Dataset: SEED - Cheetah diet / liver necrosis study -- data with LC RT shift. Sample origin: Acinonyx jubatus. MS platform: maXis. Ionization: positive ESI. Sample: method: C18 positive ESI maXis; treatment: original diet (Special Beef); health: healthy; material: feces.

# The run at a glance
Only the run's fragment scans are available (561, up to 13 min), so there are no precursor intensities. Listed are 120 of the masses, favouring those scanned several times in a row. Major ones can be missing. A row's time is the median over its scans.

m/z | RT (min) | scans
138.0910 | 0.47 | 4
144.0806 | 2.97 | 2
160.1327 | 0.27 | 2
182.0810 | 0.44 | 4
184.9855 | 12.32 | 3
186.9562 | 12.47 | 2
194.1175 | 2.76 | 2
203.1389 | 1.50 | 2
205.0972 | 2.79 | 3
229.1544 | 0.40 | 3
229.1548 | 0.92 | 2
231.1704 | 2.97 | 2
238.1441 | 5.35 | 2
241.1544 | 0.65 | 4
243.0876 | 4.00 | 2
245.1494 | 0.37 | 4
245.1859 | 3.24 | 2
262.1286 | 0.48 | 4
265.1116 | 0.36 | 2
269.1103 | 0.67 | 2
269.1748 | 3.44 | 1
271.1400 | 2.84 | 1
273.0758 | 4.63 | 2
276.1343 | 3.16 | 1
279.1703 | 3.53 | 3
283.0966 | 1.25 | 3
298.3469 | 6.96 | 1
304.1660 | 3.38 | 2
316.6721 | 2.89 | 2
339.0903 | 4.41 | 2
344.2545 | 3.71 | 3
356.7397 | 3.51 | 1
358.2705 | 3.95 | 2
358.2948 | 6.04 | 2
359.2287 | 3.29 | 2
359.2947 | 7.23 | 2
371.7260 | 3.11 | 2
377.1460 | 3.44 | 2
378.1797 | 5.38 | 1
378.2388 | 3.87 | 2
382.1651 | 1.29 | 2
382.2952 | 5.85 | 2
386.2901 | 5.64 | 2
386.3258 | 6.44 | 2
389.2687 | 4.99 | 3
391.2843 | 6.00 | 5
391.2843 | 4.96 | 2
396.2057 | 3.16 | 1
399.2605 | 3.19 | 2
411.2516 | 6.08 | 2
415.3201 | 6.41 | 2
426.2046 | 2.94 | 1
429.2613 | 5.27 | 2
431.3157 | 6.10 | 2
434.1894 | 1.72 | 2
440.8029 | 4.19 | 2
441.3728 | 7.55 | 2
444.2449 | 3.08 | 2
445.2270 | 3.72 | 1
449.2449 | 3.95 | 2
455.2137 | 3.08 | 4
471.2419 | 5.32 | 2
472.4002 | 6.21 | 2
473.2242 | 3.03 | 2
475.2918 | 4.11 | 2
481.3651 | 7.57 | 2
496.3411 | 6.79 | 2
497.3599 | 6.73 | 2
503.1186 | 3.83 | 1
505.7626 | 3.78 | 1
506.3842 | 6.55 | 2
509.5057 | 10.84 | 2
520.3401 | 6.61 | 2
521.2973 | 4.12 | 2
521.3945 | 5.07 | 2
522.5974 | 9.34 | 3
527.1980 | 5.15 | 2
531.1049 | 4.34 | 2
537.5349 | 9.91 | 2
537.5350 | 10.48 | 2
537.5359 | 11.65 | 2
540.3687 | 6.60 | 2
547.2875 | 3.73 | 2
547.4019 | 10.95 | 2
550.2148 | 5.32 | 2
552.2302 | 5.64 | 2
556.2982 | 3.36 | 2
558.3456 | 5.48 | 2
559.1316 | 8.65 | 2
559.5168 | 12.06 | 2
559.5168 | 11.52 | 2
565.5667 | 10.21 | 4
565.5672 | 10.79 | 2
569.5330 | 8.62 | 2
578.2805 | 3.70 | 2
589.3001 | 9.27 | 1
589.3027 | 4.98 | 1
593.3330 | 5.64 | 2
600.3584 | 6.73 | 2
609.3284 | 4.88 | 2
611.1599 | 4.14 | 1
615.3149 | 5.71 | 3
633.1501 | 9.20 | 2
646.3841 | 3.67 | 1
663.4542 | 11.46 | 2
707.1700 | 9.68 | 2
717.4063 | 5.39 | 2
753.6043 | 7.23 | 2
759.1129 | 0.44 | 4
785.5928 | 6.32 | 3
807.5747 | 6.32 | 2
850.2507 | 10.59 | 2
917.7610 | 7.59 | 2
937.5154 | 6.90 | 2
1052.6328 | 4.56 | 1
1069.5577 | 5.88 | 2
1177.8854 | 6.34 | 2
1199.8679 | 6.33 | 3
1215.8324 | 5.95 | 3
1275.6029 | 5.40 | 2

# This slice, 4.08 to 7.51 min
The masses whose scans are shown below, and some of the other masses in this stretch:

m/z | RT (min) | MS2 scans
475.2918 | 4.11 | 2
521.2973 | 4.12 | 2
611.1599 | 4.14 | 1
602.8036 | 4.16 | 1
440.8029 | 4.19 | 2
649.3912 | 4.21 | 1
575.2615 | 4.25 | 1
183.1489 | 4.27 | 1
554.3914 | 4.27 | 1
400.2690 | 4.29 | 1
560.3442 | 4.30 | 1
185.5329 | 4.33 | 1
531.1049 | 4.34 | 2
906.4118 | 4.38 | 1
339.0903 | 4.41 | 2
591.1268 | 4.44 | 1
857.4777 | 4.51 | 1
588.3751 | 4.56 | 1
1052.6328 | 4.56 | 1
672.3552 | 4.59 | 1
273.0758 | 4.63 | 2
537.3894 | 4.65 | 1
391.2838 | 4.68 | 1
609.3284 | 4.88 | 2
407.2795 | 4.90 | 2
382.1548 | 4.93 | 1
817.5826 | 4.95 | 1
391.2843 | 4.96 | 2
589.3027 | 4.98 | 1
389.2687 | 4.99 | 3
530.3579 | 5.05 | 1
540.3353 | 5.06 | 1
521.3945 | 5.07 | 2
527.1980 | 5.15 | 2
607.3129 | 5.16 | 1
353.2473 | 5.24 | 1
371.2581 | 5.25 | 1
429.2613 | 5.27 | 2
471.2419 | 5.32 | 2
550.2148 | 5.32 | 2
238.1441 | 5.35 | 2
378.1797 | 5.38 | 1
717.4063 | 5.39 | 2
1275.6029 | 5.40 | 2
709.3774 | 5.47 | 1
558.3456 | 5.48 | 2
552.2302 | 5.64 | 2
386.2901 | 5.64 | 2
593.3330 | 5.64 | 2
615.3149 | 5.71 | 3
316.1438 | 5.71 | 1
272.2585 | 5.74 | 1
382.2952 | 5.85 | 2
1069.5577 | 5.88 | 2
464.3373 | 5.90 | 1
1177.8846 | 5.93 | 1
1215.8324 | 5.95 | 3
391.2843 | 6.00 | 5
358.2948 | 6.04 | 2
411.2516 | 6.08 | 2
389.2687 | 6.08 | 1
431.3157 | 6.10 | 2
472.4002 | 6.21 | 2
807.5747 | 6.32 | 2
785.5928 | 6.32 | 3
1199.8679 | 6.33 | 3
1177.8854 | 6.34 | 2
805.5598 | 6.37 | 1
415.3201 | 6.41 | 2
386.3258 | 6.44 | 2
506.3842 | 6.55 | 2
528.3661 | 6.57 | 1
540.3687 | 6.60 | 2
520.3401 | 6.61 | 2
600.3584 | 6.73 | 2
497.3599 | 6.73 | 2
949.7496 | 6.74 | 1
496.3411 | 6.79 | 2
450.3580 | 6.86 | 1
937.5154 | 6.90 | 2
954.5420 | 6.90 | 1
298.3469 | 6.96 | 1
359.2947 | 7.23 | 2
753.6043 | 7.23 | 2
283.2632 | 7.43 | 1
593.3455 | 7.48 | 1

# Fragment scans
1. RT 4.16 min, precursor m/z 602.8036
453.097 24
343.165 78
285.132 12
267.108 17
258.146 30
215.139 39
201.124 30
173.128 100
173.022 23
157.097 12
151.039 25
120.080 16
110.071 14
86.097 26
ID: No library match. Formula: undetermined. Fragments with one fitting formula: 173.128 C8H17N2O2+, 157.097 C7H13N2O2+, 120.080 C8H10N+, 110.071 C5H8N3+, 86.097 C5H12N+. Possible markers: 120.080 (phenylalanine immonium), 86.097 (leucine or isoleucine immonium).

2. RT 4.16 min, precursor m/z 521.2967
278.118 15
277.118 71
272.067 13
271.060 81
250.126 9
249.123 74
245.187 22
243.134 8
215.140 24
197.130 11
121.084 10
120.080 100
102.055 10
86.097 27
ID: Likely formula C26H40N4O7 ([M+H]+, ion C26H41N4O7+).
Peak formulas, by exact mass: 277.118 C14H17N2O4+ | 272.067 C13H10N3O4+ | 249.123 C13H17N2O3+ | 245.187 C15H23N3+• | 243.134 C11H19N2O4+ | 120.080 C8H10N+ | 102.055 C4H8NO2+ | 86.097 C5H12N+

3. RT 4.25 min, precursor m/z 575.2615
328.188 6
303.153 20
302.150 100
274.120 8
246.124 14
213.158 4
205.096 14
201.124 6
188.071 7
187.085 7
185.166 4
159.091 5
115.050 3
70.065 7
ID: Likely formula C30H34N6O6 ([M+H]+, ion C30H35N6O6+). Likely class: Polypeptides.
Peak formulas, by exact mass: 302.150 C16H20N3O3+ | 246.124 C15H18O3+• | 205.096 C11H13N2O2+ | 201.124 C9H17N2O3+ | 188.071 C11H10NO2+ | 187.085 C11H11N2O+ | 159.091 C10H11N2+ | 70.065 C4H8N+
Chance of each structure for C30H34N6O6 [M+H]+: 18% NC(CO)C(=O)NC(Cc1c[nH]c2ccccc12)C(=O)N1CCCC1C(=O)NC(Cc1c[nH]c2ccccc12)C(=O)O (in silico) | 5% NC(Cc1c[nH]c2ccccc12)C(=O)NC(CO)C(=O)N1CCCC1C(=O)NC(Cc1c[nH]c2ccccc12)C(=O)O (in silico) | 77% something else

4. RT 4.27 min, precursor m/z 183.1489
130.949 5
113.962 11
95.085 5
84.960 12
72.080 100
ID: Likely formula C10H18N2O ([M+H]+, ion C10H19N2O+).
Peak formulas, by exact mass: 95.085 C7H11+ | 72.080 C4H10N+

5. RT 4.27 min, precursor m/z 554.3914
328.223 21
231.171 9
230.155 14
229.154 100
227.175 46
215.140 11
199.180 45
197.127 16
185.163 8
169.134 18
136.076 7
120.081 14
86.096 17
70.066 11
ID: Likely formula C28H51N5O6 ([M+H]+, ion C28H52N5O6+). Likely class: Polypeptides.
Peak formulas, by exact mass: 328.223 C16H30N3O4+ | 229.154 C11H21N2O3+ | 227.175 C12H23N2O2+ | 199.180 C11H23N2O+ | 197.127 C10H17N2O2+ | 169.134 C9H17N2O+ | 136.076 C8H10NO+ | 120.081 C8H10N+ | 86.096 C5H12N+ | 70.066 C4H8N+

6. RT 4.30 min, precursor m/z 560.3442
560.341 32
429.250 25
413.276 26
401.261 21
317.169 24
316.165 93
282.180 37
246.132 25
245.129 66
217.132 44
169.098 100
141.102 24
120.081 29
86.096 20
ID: Likely formula C29H45N5O6 ([M+H]+, ion C29H46N5O6+). Likely class: Polypeptides.
Peak formulas, by exact mass: 560.341 precursor | 429.250 C23H33N4O4+ | 413.276 C20H37N4O5+ | 401.261 C18H35N5O5+• | 316.165 C17H22N3O3+ | 282.180 C14H24N3O3+ | 217.132 C11H15N5+• | 141.102 C7H13N2O+ | 120.081 C8H10N+ | 86.096 C5H12N+
Chance of each structure for C29H45N5O6 [M+H]+: 12% CCC(C)C(NC(=O)C(NC(=O)C(C)NC(=O)C1CCCN1C(=O)C(N)Cc1ccccc1)C(C)CC)C(=O)O (in silico) | 3% COC(=O)C(NC(=O)C(Cc1ccccc1)NC(=O)C(CC(C)C)NC(=O)C(C)NC(=O)C1CCCN1)C(C)C | 85% something else

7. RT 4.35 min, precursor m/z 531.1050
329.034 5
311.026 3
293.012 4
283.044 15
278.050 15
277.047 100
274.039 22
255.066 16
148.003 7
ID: Ion formula C30H20NaO8+; adduct and structure open.
Peak formulas, by exact mass: 283.044 C12H11O8+ | 277.047 C15H10NaO4+ | 255.066 C15H11O4+

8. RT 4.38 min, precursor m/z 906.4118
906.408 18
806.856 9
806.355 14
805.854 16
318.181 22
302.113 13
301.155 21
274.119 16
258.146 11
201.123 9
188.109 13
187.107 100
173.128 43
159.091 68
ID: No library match. Formula: undetermined. Fragments with one fitting formula: 173.128 C8H17N2O2+, 159.091 C10H11N2+. Possible markers: 159.091 (tryptophan immonium).

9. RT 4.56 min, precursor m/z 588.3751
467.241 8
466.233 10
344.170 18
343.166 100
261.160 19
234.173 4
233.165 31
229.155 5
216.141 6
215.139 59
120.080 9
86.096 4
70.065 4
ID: Likely formula C31H49N5O6 ([M+H]+, ion C31H50N5O6+). Likely class: Polypeptides.
Peak formulas, by exact mass: 343.166 C19H23N2O4+ | 261.160 C15H21N2O2+ | 233.165 C14H21N2O+ | 229.155 C11H21N2O3+ | 215.139 C10H19N2O3+ | 120.080 C8H10N+ | 70.065 C4H8N+
Chance of each structure for C31H49N5O6 [M+H]+: 7% CCC(C)C(NC(=O)C(N)Cc1ccccc1)C(=O)NC(C(=O)N1CCCC1C(=O)NC(C(=O)O)C(C)C)C(C)CC (in silico) | 5% CC(C)CC(NC(=O)C(N)Cc1ccccc1)C(=O)NC(CC(C)C)C(=O)N1CCCC1C(=O)NC(C(=O)O)C(C)C (in silico) | 88% something else

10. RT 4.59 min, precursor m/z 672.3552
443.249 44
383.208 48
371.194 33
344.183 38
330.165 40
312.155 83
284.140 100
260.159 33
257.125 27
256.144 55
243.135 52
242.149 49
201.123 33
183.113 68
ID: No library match. Formula: undetermined.

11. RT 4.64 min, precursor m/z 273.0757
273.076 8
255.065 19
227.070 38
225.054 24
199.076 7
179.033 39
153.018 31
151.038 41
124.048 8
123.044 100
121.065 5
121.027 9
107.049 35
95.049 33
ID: Tentatively BIDD:ER0071, O=C1c2c(O)cc(O)cc2OCC1c1ccc(O)cc1 (C15H12O5, [M+H]+). Likely class: Isoflavonoids.
Peak formulas, by exact mass: 273.076 precursor | 255.065 C15H11O4+ | 227.070 C14H11O3+ | 225.054 C14H9O3+ | 199.076 C13H11O2+ | 179.033 C9H7O4+ | 153.018 C7H5O4+ | 151.038 C8H7O3+ | 123.044 C7H7O2+ | 121.065 C8H9O+ | 121.027 C7H5O2+ | 107.049 C7H7O+ | 95.049 C6H7O+
Chance of each structure for C15H12O5 [M+H]+: 52% BIDD:ER0071, O=C1c2c(O)cc(O)cc2OCC1c1ccc(O)cc1 | 18% 6-Hydroxydihydrodaidzein, O=C1c2cc(O)c(O)cc2OCC1c1ccc(O)cc1 | 5% 8-Hydroxydihydrodaidzein, O=C1c2ccc(O)c(O)c2OCC1c1ccc(O)cc1 | 4% 7,8-dihydroxy-3-(4-hydroxyphenyl)-3,4-dihydrochromen-2-one, O=C1Oc2c(ccc(O)c2O)CC1c1ccc(O)cc1 | 21% something else

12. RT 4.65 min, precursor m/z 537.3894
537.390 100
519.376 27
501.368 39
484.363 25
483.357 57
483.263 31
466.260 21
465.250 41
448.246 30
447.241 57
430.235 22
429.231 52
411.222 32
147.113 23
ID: Likely formula C30H52N2O6 ([M+H]+, ion C30H53N2O6+). Much of the strong signal is not assigned to this ion.

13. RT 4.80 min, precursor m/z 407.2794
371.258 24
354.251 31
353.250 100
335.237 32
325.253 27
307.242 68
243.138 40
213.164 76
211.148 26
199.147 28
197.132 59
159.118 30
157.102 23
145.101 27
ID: Likely 3-alpha-7-beta-12-keto, CC(CCC(=O)O)C1CCC2C3C(O)CC4CC(O)CCC4(C)C3CC(=O)C12C (C24H38O5, [M+H]+). Likely class: Steroids and steroid derivatives.
Peak formulas, by exact mass: 371.258 C24H35O3+ | 335.237 C24H31O+ | 325.253 C23H33O+ | 307.242 C23H31+ | 213.164 C16H21+ | 211.148 C16H19+ | 199.147 C15H19+ | 197.132 C15H17+ | 157.102 C12H13+ | 145.101 C11H13+
Chance of each structure for C24H38O5 [M+H]+: 77% 3-alpha-7-beta-12-keto, CC(CCC(=O)O)C1CCC2C3C(O)CC4CC(O)CCC4(C)C3CC(=O)C12C | 3% CC(CCC(=O)O)C1CC(=O)C2C3CCC4CC(O)CCC4(C)C3CC(O)C12C | 20% something else

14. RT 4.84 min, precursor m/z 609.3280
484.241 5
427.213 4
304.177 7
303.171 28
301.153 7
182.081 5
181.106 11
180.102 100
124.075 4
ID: Likely formula C33H44N4O7 ([M+H]+, ion C33H45N4O7+). Likely class: Tetrapyrroles and derivatives.
Peak formulas, by exact mass: 484.241 C26H34N3O6+ | 303.171 C17H23N2O3+ | 301.153 C17H21N2O3+ | 182.081 C9H12NO3+ | 180.102 C10H14NO2+ | 124.075 C7H10NO+

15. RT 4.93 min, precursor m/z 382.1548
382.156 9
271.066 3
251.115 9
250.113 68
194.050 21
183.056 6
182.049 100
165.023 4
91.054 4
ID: Likely CSc1nc(NCC=C(C)C)c2ncn(C3OC(CO)C(O)C3O)c2n1 (C16H23N5O4S, [M+H]+). Likely class: Purine nucleosides.
Peak formulas, by exact mass: 382.156 precursor | 194.050 C7H8N5S+ | 182.049 C6H8N5S+ | 165.023 C6H5N4S+
Chance of each structure for C16H23N5O4S [M+H]+: 77% CSc1nc(NCC=C(C)C)c2ncn(C3OC(CO)C(O)C3O)c2n1 | 23% something else

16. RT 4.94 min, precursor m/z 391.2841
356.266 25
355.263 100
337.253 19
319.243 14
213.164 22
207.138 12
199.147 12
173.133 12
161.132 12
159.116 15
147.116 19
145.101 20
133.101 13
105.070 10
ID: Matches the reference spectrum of cholic acid. Formula C24H40O5, ion [M+H-H2O]+, structure CC(CCC(=O)O)C1CCC2C3C(O)CC4CC(O)CCC4(C)C3CC(O)C12C. Ambiguous: 3a,4b,7a-trihydroxy-5b-cholanoic acid (CC(CCC(=O)O)C1CCC2C3C(O)CC4C(O)C(O)CCC4(C)C3CCC12C) fits too. Class: Lipids and lipid-like molecules / Steroids and steroid derivatives.
Peak formulas, by exact mass: 355.263 C24H35O2+ | 337.253 C24H33O+ | 319.243 C24H31+ | 213.164 C16H21+ | 207.138 C13H19O2+ | 199.147 C15H19+ | 173.133 C13H17+ | 161.132 C12H17+ | 159.116 C12H15+ | 147.116 C11H15+ | 145.101 C11H13+ | 133.101 C10H13+ | 105.070 C8H9+

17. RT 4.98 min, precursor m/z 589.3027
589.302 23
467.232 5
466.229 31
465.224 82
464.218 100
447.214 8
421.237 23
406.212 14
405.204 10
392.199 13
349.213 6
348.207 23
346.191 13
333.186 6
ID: Likely formula C33H40N4O6 ([M+H]+, ion C33H41N4O6+). Likely class: Tetrapyrroles and derivatives.
Peak formulas, by exact mass: 589.302 precursor | 465.224 C26H31N3O5+• | 464.218 C26H30N3O5+ | 406.212 C24H28N3O3+ | 392.199 C28H26NO+ | 348.207 C22H26N3O+ | 346.191 C22H24N3O+
Chance of each structure for C33H40N4O6 [M+H]+: 13% CC=C1C(=CC2=NC(=Cc3[nH]c(CC4NC(=O)C(CC)=C4C)c(C)c3CCC(=O)O)C(CCC(=O)O)=C2C)NC(=O)C1C (in silico) | 87% something else

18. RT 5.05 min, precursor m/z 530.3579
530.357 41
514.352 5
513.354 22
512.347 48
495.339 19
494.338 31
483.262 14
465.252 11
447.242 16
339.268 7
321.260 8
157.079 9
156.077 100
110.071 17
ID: Tentative: His-DCA (C30H47N3O5, [M+H]+), CC(CCC(=O)NC(Cc1c[nH]cn1)C(=O)O)C1CCC2C3CCC4CC(O)CCC4(C)C3CC(O)C12C, or a close isomer. The spectrum does not separate it from His-CDCA (CC(CCC(=O)NC(Cc1c[nH]cn1)C(=O)O)C1CCC2C3C(O)CC4CC(O)CCC4(C)C3CCC12C).
Peak formulas, by exact mass: 530.357 precursor | 513.354 C30H47N3O4+• | 512.347 C30H46N3O4+ | 494.338 C30H44N3O3+ | 339.268 C24H35O+ | 156.077 C6H10N3O2+ | 110.071 C5H8N3+

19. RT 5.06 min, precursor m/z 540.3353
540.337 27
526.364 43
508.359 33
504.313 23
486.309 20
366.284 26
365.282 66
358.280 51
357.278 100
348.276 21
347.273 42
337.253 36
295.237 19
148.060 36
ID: Best ion formula, uncertain: C29H50NO6S+.
Peak formulas, by exact mass: 540.337 precursor | 504.313 C29H46NO4S+ | 365.282 C26H37O+ | 357.278 C24H37O2+ | 347.273 C26H35+ | 148.060 C5H10NO4+
Chance of each structure for C29H49NO6S [M+H]+: 8% CC(CCC(=O)N1CCCC(S(=O)(=O)O)C1)C1CCC2C3CCC4CC(O)CCC4(C)C3CC(O)C12C | 4% CC(CCC(=O)N1CCCC1CS(=O)(=O)O)C1CCC2C3CCC4CC(O)CCC4(C)C3CC(O)C12C | 88% something else

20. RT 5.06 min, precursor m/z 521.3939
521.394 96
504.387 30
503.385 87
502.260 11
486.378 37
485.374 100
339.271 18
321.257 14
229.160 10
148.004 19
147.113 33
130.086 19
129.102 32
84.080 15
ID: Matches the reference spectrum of Lys-DCA. Formula C30H52N2O5, ion [M+H]+, structure CC(CCC(=O)NC(CCCCN)C(=O)O)C1CCC2C3CCC4CC(O)CCC4(C)C3CC(O)C12C. The spectrum does not separate it from Lys-CDCA (CC(CCC(=O)NC(CCCCN)C(=O)O)C1CCC2C3C(O)CC4CC(O)CCC4(C)C3CCC12C).
Peak formulas, by exact mass: 521.394 precursor | 503.385 C30H51N2O4+ | 485.374 C30H49N2O3+ | 147.113 C6H15N2O2+ | 130.086 C6H12NO2+ | 129.102 C6H13N2O+ | 84.080 C5H10N+

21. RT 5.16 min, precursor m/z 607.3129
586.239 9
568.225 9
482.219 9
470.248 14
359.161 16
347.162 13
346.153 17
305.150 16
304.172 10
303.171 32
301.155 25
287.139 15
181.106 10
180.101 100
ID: Best ion formula, uncertain: C33H43N4O7+. Likely class: Tetrapyrroles and derivatives. A better scan would help confirm this.
Peak formulas, by exact mass: 470.248 C32H30N4+• | 359.161 C19H23N2O5+ | 347.162 C21H21N3O2+• | 346.153 C18H22N2O5+• | 305.150 C16H21N2O4+ | 303.171 C20H21N3+• | 301.155 C17H21N2O3+ | 287.139 C16H19N2O3+ | 180.101 C10H14NO2+

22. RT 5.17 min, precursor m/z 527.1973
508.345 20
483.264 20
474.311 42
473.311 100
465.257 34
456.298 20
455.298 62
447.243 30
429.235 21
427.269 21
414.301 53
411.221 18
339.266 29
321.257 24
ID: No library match. Formula: undetermined.

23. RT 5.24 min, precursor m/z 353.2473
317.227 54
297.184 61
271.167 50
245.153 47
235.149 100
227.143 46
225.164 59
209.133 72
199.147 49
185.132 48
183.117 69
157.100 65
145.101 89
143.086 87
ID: Ion formula C24H33O2+; adduct and structure open. Likely class: Steroids and steroid derivatives.
Peak formulas, by exact mass: 317.227 C24H29+ | 297.184 C20H25O2+ | 245.153 C16H21O2+ | 227.143 C16H19O+ | 225.164 C17H21+ | 209.133 C16H17+ | 199.147 C15H19+ | 185.132 C14H17+ | 183.117 C14H15+ | 157.100 C12H13+ | 145.101 C11H13+ | 143.086 C11H11+

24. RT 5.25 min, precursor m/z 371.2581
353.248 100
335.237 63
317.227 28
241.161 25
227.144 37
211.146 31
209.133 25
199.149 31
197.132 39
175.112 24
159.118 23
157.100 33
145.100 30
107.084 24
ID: Likely formula C24H38O5 ([M+H-2H2O]+, ion C24H35O3+). Likely class: Steroids and steroid derivatives.
Peak formulas, by exact mass: 353.248 C24H33O2+ | 335.237 C24H31O+ | 317.227 C24H29+ | 209.133 C16H17+ | 199.149 C15H19+ | 197.132 C15H17+ | 175.112 C12H15O+ | 145.100 C11H13+ | 107.084 C8H11+
Chance of each structure for C24H38O5 [M+H-2H2O]+: 12% CC(CCC(=O)O)C1CCC2C3C(=CC(O)C12C)C1(C)CCC(O)CC1CC3O | 10% CC(CCC(=O)O)C1CCC2C3C(=O)C(O)C4CC(O)CCC4(C)C3CCC12C | 3% CC(CCC(=O)O)C1CCC2C3C(O)C=C4CC(O)CCC4(C)C3C(O)CC12C | 75% something else

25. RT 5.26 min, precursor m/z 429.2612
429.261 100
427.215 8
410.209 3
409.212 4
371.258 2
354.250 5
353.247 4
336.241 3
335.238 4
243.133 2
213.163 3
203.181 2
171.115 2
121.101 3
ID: Ion formula C24H38NaO5+; adduct and structure open.

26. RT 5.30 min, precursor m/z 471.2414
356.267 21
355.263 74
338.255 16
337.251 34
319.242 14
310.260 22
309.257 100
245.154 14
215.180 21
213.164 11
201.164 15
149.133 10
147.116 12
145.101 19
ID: Likely formula C24H38O7S ([M+H]+, ion C24H39O7S+). Likely class: Steroids and steroid derivatives.
Peak formulas, by exact mass: 309.257 C23H33+ | 245.154 C16H21O2+ | 215.180 C16H23+ | 213.164 C16H21+ | 201.164 C15H21+ | 147.116 C11H15+ | 145.101 C11H13+
Chance of each structure for C24H38O7S [M+H]+: 13% CC(CCC(=O)O)C1CCC2C3CCC4CC(OS(=O)(=O)O)CCC4(C)C3CC(=O)C12C (in silico) | 87% something else

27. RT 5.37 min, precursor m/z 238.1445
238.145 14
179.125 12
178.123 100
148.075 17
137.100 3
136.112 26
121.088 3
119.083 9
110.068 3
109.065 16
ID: Likely formula C13H19NO3 ([M+H]+, ion C13H20NO3+).
Peak formulas, by exact mass: 238.145 precursor | 178.123 C11H16NO+ | 148.075 C9H10NO+ | 136.112 C9H14N+ | 109.065 C7H9O+

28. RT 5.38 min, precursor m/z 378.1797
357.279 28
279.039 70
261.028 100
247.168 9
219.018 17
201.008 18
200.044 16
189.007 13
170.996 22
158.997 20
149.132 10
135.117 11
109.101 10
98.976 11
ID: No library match. Formula: undetermined. Fragments with one fitting formula: 149.132 C11H17+, 135.117 C10H15+, 109.101 C8H13+.

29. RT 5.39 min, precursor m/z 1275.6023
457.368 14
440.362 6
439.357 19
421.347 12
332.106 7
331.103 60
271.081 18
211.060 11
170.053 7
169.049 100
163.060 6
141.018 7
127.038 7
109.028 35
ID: [M+H]+ of C61H94O28; probably Soyasaponin Af, CC(=O)OCC1OC(OC2C(O)COC(OC3C(O)C(C)(C)CC4C5=CCC6C7(C)CCC(OC8OC(C(=O)O)C(O)C(O)C8OC8OC(CO)C(O)C(O)C8O)C(C)(CO)C7CCC6(C)C5(C)CCC43C)C2O)C(OC(C)=O)C(OC(C)=O)C1OC(C)=O or a near isomer. Likely class: Organooxygen compounds.
Peak formulas, by exact mass: 457.368 C30H49O3+ | 439.357 C30H47O2+ | 421.347 C30H45O+ | 331.103 C14H19O9+ | 271.081 C12H15O7+ | 211.060 C10H11O5+ | 169.049 C8H9O4+ | 163.060 C6H11O5+ | 141.018 C6H5O4+ | 127.038 C6H7O3+ | 109.028 C6H5O2+

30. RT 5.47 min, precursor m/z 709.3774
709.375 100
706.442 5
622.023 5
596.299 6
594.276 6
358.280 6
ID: Best ion formula, uncertain: C35H58NaO13+. Another ion of the same compound would help confirm this.

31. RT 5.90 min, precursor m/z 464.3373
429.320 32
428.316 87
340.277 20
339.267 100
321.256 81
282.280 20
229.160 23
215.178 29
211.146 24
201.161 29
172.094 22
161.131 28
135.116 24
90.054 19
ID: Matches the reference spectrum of Ala-DCA. Formula C27H45NO5, ion [M+H]+, structure CC(NC(=O)CCC(C)C1CCC2C3CCC4CC(O)CCC4(C)C3CC(O)C12C)C(=O)O. Ambiguous: CC(CCC(=O)N(C)CC(=O)O)C1CCC2C3CCC4CC(O)CCC4(C)C3CC(O)C12C fits too.
Peak formulas, by exact mass: 428.316 C27H42NO3+ | 340.277 C24H36O+• | 339.267 C24H35O+ | 321.256 C24H33+ | 215.178 C16H23+ | 90.054 C3H8NO2+

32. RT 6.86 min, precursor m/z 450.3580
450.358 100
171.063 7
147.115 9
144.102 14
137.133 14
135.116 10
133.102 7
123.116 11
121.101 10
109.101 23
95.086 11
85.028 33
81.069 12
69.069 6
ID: [M+H]+ of CAR 20:3, C27H47NO4 (rule-based lipid annotation). The chain is known only by its carbons and double bonds.
Peak formulas, by exact mass: 450.358 precursor | 144.102 C7H14NO2+ | 137.133 C10H17+ | 135.116 C10H15+ | 133.102 C10H13+ | 123.116 C9H15+ | 121.101 C9H13+ | 109.101 C8H13+ | 95.086 C7H11+ | 85.028 C4H5O2+ | 81.069 C6H9+ | 69.069 C5H9+

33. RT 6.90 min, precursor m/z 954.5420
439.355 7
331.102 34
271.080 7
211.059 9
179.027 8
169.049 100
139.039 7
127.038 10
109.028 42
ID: Likely formula C49H76O17 ([M+NH4]+, ion C49H80NO17+).
Peak formulas, by exact mass: 439.355 C30H47O2+ | 331.102 C14H19O9+ | 271.080 C12H15O7+ | 169.049 C8H9O4+ | 139.039 C7H7O3+ | 127.038 C6H7O3+ | 109.028 C6H5O2+

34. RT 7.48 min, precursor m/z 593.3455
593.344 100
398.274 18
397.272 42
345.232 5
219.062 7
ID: Likely formula C34H50O7 ([M+Na]+, ion C34H50NaO7+).
Peak formulas, by exact mass: 593.344 precursor | 219.062 C10H12NaO4+

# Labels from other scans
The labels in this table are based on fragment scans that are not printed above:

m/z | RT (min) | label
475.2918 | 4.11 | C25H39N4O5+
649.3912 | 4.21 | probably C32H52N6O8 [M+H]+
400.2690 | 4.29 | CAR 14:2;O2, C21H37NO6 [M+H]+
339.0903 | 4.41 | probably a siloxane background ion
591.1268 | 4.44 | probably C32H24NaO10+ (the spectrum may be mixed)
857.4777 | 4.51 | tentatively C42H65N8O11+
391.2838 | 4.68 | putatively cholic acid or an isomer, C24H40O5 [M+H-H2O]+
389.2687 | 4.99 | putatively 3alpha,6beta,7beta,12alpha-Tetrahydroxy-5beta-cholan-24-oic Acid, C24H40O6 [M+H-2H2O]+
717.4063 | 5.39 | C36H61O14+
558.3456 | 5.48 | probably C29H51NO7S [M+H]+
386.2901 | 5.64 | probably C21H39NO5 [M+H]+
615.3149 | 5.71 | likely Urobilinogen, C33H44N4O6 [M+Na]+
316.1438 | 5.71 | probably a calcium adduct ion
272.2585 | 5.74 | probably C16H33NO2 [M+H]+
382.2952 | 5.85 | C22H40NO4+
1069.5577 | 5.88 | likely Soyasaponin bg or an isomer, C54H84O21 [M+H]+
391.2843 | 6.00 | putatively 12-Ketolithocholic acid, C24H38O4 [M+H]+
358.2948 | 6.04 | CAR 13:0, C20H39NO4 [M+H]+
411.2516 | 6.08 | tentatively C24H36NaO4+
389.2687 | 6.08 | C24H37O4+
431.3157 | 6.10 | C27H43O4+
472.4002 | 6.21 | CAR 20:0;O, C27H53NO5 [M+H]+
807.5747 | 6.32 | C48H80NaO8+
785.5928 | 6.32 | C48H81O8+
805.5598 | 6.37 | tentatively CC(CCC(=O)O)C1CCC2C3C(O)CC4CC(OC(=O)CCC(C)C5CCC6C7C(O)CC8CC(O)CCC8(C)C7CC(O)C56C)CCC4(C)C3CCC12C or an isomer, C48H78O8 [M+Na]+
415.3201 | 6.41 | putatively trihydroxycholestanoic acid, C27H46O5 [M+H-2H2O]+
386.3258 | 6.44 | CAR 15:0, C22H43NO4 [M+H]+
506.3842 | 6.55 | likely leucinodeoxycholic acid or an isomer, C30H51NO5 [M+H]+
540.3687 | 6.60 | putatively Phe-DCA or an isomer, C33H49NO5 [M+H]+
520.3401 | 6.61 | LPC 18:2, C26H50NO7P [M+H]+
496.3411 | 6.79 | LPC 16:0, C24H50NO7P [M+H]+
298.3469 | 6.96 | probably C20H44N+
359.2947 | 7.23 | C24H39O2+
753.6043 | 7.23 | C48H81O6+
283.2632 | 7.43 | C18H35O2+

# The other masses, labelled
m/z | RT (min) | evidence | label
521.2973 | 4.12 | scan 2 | probably C26H40N4O7 [M+H]+
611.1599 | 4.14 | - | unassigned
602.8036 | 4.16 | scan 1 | unassigned
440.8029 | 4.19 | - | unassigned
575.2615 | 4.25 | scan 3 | probably C30H34N6O6 [M+H]+
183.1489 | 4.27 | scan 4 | probably C10H18N2O [M+H]+
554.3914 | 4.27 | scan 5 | probably C28H51N5O6 [M+H]+
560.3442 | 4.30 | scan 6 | probably C29H45N5O6 [M+H]+
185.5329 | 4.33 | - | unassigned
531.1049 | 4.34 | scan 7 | C30H20NaO8+
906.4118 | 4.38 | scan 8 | unassigned
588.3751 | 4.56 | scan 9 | probably C31H49N5O6 [M+H]+
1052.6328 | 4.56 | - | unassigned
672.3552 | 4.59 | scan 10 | unassigned
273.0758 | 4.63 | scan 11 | tentatively BIDD:ER0071, C15H12O5 [M+H]+
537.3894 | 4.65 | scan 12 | probably C30H52N2O6 [M+H]+ (the spectrum may be mixed)
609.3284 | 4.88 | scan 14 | probably C33H44N4O7 [M+H]+
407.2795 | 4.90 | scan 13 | likely 3-alpha-7-beta-12-keto, C24H38O5 [M+H]+
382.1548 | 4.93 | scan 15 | likely CSc1nc(NCC=C(C)C)c2ncn(C3OC(CO)C(O)C3O)c2n1, C16H23N5O4S [M+H]+
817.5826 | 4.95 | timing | probably [2M+H]+ of the molecule that gives 391.2843 (putatively cholic acid or an isomer)
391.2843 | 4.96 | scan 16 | putatively cholic acid or an isomer, C24H40O5 [M+H-H2O]+
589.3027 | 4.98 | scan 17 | probably C33H40N4O6 [M+H]+
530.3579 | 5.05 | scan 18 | tentatively His-DCA or an isomer, C30H47N3O5 [M+H]+
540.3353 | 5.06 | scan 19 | tentatively C29H50NO6S+
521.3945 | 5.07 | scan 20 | putatively Lys-DCA or an isomer, C30H52N2O5 [M+H]+
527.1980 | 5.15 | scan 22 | unassigned
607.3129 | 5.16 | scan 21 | tentatively C33H43N4O7+
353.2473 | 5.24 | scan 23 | C24H33O2+
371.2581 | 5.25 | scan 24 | probably C24H38O5 [M+H-2H2O]+
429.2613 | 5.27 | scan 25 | probably C24H38NaO5+
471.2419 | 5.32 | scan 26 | probably C24H38O7S [M+H]+
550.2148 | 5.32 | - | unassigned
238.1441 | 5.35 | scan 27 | probably C13H19NO3 [M+H]+
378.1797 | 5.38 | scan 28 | unassigned
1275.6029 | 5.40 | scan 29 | likely Soyasaponin Af or an isomer, C61H94O28 [M+H]+
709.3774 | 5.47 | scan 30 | tentatively C35H58NaO13+
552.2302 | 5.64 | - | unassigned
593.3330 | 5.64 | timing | probably [M+H]+ of the molecule that gives 615.3149 (likely Urobilinogen)
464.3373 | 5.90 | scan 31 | putatively Ala-DCA or an isomer, C27H45NO5 [M+H]+
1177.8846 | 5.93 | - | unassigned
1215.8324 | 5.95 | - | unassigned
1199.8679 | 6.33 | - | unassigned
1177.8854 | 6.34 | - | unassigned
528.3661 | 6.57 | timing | probably [M+Na]+ of the molecule that gives 506.3842 (likely leucinodeoxycholic acid or an isomer)
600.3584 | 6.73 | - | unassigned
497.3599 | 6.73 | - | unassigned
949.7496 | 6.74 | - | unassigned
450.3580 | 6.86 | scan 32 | CAR 20:3, C27H47NO4 [M+H]+
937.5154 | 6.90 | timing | probably [M+H]+ of the molecule that gives 954.5420 (C49H76O17)
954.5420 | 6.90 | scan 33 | probably C49H76O17 [M+NH4]+
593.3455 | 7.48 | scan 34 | probably C34H50O7 [M+Na]+

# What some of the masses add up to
- At 4.96 min, 2 masses probably come from one molecule, putatively cholic acid or an isomer (C24H40O5): 391.2843 [M+H-H2O]+ and 817.5826 [2M+H]+.
- At 5.71 min, 2 masses probably come from one molecule, likely Urobilinogen (C33H44N4O6): 615.3149 [M+Na]+ and 593.3330 [M+H]+.
- At 6.55 min, 2 masses probably come from one molecule, likely leucinodeoxycholic acid or an isomer (C30H51NO5): 506.3842 [M+H]+ and 528.3661 [M+Na]+.
- At 6.90 min, 2 masses probably come from one molecule, C49H76O17: 954.5420 [M+NH4]+ and 937.5154 [M+H]+.